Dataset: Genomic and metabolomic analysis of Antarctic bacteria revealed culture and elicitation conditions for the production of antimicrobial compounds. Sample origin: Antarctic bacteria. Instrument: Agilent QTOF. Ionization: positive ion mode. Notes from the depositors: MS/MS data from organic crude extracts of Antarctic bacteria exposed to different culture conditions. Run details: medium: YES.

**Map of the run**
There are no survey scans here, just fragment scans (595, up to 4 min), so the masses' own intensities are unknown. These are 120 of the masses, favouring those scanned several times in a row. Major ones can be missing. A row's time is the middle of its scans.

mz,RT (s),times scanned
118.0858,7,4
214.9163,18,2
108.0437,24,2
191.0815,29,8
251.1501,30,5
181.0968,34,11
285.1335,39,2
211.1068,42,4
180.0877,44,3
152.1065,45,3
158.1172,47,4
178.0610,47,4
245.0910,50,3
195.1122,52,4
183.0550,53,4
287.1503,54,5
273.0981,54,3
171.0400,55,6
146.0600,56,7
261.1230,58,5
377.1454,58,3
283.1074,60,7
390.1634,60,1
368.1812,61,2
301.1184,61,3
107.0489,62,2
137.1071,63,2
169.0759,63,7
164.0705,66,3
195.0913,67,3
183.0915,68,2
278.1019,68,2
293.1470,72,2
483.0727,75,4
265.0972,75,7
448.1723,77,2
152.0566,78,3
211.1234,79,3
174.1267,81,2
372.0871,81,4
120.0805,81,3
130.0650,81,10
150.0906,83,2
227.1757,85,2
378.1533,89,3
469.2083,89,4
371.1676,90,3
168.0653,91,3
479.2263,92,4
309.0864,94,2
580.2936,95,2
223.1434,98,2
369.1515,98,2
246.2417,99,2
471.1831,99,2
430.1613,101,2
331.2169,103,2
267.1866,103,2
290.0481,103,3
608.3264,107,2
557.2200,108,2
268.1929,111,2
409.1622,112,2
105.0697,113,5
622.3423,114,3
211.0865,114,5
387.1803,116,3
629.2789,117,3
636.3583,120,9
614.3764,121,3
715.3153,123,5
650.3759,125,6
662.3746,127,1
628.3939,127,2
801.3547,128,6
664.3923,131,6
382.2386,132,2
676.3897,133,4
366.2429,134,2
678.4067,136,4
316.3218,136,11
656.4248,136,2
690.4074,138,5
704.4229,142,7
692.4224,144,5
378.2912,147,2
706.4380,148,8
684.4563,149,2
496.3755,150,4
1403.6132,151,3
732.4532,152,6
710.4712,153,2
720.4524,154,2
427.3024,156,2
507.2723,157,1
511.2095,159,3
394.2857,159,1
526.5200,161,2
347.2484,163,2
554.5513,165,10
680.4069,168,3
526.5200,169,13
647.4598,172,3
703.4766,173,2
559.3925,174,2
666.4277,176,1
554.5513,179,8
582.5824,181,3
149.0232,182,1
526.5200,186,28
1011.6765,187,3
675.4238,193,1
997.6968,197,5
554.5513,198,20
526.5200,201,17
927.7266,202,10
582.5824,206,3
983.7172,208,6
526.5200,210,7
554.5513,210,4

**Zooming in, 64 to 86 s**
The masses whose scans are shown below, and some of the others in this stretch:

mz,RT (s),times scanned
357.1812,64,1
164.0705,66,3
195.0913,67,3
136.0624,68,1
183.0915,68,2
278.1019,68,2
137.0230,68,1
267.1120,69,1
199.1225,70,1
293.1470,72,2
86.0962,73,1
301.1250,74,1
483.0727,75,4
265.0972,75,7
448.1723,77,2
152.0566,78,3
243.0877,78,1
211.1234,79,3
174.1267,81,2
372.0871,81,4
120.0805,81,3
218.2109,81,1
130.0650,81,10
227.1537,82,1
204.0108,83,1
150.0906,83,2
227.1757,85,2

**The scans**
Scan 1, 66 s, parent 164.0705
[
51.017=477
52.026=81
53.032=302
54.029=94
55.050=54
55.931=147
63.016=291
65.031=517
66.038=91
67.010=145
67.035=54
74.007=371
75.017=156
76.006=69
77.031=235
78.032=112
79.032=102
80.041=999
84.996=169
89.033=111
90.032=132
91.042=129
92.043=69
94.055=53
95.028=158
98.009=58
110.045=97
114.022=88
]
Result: Tentative composition C9H10NO2+. A better scan would help confirm this. Much of the strong signal is not assigned to this ion.

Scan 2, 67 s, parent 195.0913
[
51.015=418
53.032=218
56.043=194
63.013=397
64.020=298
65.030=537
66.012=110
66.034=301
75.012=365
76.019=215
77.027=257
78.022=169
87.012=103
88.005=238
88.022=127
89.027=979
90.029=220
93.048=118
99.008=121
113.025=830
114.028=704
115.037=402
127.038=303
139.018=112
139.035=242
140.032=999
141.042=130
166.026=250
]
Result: The ion is C13H11N2+. A better scan would help confirm this. Much of the strong signal is not assigned to this ion.

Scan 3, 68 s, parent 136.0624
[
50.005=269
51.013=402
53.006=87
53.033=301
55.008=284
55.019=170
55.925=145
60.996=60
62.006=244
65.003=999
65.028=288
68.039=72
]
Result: Tentative composition C5H6N5+. A better scan would help confirm this. Much of the strong signal is not assigned to this ion.

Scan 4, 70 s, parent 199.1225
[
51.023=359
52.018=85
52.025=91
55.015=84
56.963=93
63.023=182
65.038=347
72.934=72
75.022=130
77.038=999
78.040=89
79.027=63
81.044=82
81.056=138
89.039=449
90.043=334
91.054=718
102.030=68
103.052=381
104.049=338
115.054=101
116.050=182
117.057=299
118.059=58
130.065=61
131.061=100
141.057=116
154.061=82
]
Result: Likely formula C13H14N2 ([M+H]+, ion C13H15N2+).
Peak formulas, by exact mass: 51.023 C4H3+ | 52.018 C3H2N+ | 63.023 C5H3+ | 65.038 C5H5+ | 77.038 C6H5+ | 81.044 C4H5N2+ | 89.039 C7H5+ | 91.054 C7H7+ | 104.049 C7H6N+ loss of C6H9N | 115.054 C9H7+ loss of C4H8N2 | 116.050 C8H6N+ loss of C5H9N | 130.065 C9H8N+ loss of C4H7N | 131.061 C8H7N2+ loss of C5H8

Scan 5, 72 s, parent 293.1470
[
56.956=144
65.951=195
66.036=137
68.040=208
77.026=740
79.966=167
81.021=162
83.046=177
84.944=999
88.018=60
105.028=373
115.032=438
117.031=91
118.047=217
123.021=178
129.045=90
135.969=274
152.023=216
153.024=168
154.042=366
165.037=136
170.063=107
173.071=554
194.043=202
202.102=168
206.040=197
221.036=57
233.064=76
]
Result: Tentative composition C15H21N2O4+. A better scan would help confirm this. Much of the strong signal is not assigned to this ion.

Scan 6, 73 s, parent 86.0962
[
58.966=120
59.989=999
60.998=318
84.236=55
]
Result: Tentative composition C5H12N+. Much of the strong signal is not assigned to this ion.

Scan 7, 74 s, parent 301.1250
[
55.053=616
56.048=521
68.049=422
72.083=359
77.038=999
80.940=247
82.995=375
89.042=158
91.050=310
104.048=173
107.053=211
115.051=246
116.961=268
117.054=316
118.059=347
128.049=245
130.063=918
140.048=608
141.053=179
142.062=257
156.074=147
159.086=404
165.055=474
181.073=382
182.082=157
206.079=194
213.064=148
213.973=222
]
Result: Small ions: 117.054 C5H9O3+, 56.048 C3H6N+, 55.053 C4H7+. No confident formula. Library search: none.

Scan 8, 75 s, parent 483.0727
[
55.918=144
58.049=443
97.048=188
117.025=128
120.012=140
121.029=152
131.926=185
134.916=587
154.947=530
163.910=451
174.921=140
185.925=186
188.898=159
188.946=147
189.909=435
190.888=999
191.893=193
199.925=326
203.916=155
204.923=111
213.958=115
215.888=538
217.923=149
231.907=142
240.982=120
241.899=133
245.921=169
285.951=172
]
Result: Likely inorganic or metal-containing ion.

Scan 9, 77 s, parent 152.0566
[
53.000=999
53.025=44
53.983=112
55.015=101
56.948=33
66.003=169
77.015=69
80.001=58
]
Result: The ion is C5H6N5O+. A better scan would help confirm this. Much of the strong signal is not assigned to this ion.

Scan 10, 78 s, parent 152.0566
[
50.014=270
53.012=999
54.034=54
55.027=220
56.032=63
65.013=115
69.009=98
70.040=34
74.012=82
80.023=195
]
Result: The ion is C5H6N5O+.
Peak formulas, by exact mass: 53.012 C2HN2+ loss of C3H5N3O | 54.034 C3H4N+ loss of C2H2N4O | 65.013 C3HN2+ loss of C2H5N3O | 69.009 C2HN2O+ loss of C3H5N3 | 80.023 C3H2N3+ loss of C2H4N2O

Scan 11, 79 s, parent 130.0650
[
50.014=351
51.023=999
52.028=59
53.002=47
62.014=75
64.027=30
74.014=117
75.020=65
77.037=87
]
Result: Neutral formula C9H7N ([M+H]+); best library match Quinoline, SMILES c1ccc2ncccc2c1. (Organoheterocyclic compounds > Quinolines and derivatives).
Peak formulas, by exact mass: 51.023 C4H3+ loss of C5H5N | 77.037 C6H5+ phenyl

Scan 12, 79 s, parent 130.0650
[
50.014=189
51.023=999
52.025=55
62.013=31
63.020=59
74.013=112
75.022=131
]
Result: Neutral formula C9H7N ([M+H]+); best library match Quinoline, SMILES c1ccc2ncccc2c1. (Quinolines and derivatives).
Peak formulas, by exact mass: 51.023 C4H3+ loss of C5H5N

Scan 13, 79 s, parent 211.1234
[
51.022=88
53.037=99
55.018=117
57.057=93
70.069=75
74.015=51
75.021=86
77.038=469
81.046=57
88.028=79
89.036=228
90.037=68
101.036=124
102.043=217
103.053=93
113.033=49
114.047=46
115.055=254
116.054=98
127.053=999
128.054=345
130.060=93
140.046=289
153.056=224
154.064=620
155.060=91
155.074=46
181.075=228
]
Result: Likely formula C14H14N2 ([M+H]+, ion C14H15N2+).
Peak formulas, by exact mass: 51.022 C4H3+ | 53.037 C4H5+ | 77.038 C6H5+ | 103.053 C8H7+ | 115.055 C9H7+ loss of C5H8N2 | 127.053 C10H7+ loss of C4H8N2 | 154.064 C11H8N+ loss of C3H7N | 155.060 C10H7N2+ loss of C4H8 | 181.075 C12H9N2+ loss of C2H6
Ranked candidates for C14H14N2 [M+H]+: 1-propyl-9H-pyrido[3,4-b]indole, CCCc1nccc2c1[nH]c1ccccc12 0.41 | other 0.59

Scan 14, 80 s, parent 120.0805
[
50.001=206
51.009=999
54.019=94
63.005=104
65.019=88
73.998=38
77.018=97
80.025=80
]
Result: The ion is C8H10N+.
Peak formulas, by exact mass: 50.001 C3N+ loss of C5H10

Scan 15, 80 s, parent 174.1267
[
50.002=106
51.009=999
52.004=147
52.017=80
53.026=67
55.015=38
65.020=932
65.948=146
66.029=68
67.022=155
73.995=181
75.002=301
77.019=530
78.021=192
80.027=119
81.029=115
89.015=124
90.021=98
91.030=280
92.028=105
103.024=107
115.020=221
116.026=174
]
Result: The ion is C12H16N+. A better scan would help confirm this. Much of the strong signal is not assigned to this ion.

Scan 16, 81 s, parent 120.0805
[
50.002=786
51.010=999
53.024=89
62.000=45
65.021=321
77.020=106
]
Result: The ion is C8H10N+.
Peak formulas, by exact mass: 50.002 C3N+ loss of C5H10

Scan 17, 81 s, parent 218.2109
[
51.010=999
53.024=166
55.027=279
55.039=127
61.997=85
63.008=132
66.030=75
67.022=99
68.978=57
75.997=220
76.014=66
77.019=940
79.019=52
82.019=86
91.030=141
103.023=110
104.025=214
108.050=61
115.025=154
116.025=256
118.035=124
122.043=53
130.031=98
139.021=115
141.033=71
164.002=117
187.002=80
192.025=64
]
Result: Tentative composition C12H28NO2+. Much of the strong signal is not assigned to this ion.

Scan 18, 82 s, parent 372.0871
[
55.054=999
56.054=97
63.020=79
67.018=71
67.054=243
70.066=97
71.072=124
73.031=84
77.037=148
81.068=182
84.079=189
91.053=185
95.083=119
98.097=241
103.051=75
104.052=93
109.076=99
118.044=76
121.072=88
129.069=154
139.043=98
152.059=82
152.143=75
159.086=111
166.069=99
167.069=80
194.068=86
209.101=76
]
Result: Small ions: 98.097 C6H12N+, 84.079 C5H10N+, 70.066 C4H8N+, 55.054 C4H7+. No confident formula. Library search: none.

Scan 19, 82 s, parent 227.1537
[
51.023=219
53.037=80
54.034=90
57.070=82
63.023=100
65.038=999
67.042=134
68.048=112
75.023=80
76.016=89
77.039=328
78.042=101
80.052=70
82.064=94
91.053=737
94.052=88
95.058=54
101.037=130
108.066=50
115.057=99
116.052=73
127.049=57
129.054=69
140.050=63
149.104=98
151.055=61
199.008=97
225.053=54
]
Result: Likely formula C15H18N2 ([M+H]+, ion C15H19N2+).
Peak formulas, by exact mass: 51.023 C4H3+ | 53.037 C4H5+ | 54.034 C3H4N+ | 57.070 C4H9+ | 63.023 C5H3+ | 65.038 C5H5+ | 68.048 C4H6N+ | 77.039 C6H5+ | 82.064 C5H8N+ | 91.053 C7H7+ | 140.050 C10H6N+ loss of C5H13N
Ranked candidates for C15H18N2 [M+H]+: 4,4'-Methylenebis(2-methylaniline), Cc1cc(Cc2ccc(N)c(C)c2)ccc1N 0.10 | other 0.90

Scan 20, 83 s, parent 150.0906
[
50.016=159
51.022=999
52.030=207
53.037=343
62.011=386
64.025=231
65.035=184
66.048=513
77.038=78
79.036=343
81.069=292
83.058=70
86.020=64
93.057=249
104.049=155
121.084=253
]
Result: Likely formula C9H11NO ([M+H]+, ion C9H12NO+).
Peak formulas, by exact mass: 51.022 C4H3+ loss of C5H9NO | 53.037 C4H5+ loss of C5H7NO | 77.038 C6H5+ loss of C3H7NO | 81.069 C6H9+ loss of C3H3NO | 104.049 C7H6N+ loss of C2H6O
Ranked candidates for C9H11NO [M+H]+: 4-(Dimethylamino)benzaldehyde, CN(C)c1ccc(C=O)cc1 0.22 | 2-ethyl-3H-1,2-benzoxazole, CCN1Cc2ccccc2O1 0.03 | 4-(ethenoxymethyl)aniline, C=COCc1ccc(N)cc1 0.03 | other 0.72

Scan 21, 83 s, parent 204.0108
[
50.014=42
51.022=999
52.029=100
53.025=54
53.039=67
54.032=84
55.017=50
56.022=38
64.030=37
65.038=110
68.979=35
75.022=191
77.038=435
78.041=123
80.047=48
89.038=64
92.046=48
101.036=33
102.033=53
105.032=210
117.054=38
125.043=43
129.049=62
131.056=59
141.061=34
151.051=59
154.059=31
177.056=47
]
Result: The ion is best explained as C10H6NO2S+.
Peak formulas, by exact mass: 51.022 C4H3+ | 89.038 C7H5+ | 102.033 C7H4N+ | 105.032 C7H5O+ loss of C3HNOS

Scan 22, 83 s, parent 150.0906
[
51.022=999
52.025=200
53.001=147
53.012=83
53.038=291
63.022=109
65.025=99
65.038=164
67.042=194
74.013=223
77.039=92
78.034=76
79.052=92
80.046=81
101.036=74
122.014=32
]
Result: Likely formula C9H11NO ([M+H]+, ion C9H12NO+).
Peak formulas, by exact mass: 51.022 C4H3+ loss of C5H9NO | 53.001 C3HO+ loss of C6H11N | 53.038 C4H5+ loss of C5H7NO | 63.022 C5H3+ loss of C4H9NO | 65.038 C5H5+ loss of C4H7NO | 77.039 C6H5+ loss of C3H7NO | 78.034 C5H4N+ loss of C4H8O
Ranked candidates for C9H11NO [M+H]+: 4-(Dimethylamino)benzaldehyde, CN(C)c1ccc(C=O)cc1 0.44 | other 0.56

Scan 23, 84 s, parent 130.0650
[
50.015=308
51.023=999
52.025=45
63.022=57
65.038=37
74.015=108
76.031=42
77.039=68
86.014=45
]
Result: Level 2: Quinoline | C9H7N | [M+H]+ | c1cnc2ccccc2c1. Belongs to Organoheterocyclic compounds / Quinolines and derivatives.
Peak formulas, by exact mass: 51.023 C4H3+ loss of C5H5N | 63.022 C5H3+ loss of C4H5N | 77.039 C6H5+ phenyl

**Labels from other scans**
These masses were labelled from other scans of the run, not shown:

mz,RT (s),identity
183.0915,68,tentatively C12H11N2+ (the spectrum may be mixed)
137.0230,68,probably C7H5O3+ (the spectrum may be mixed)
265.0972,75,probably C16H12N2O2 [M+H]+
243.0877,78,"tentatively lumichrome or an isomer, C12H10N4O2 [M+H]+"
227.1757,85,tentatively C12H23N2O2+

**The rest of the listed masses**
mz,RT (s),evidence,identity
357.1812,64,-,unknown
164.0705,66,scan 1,tentatively C9H10NO2+ (the spectrum may be mixed)
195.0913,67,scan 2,probably C13H11N2+ (the spectrum may be mixed)
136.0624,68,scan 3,tentatively C5H6N5+ (the spectrum may be mixed)
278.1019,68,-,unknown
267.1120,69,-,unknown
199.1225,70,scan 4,probably C13H14N2 [M+H]+
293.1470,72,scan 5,tentatively C15H21N2O4+ (the spectrum may be mixed)
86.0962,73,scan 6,tentatively C5H12N+ (the spectrum may be mixed)
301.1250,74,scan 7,unknown
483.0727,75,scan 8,probably an inorganic or metal-containing ion
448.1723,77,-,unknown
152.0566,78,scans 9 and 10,probably C5H6N5O+ (the spectrum may be mixed)
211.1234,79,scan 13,probably C14H14N2 [M+H]+
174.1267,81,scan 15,probably C12H16N+ (the spectrum may be mixed)
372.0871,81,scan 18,unknown
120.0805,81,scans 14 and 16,C8H10N+
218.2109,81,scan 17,tentatively C12H28NO2+ (the spectrum may be mixed)
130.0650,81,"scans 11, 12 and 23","putatively Quinoline, C9H7N [M+H]+"
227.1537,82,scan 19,probably C15H18N2 [M+H]+
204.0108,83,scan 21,C10H6NO2S+
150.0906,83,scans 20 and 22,probably C9H11NO [M+H]+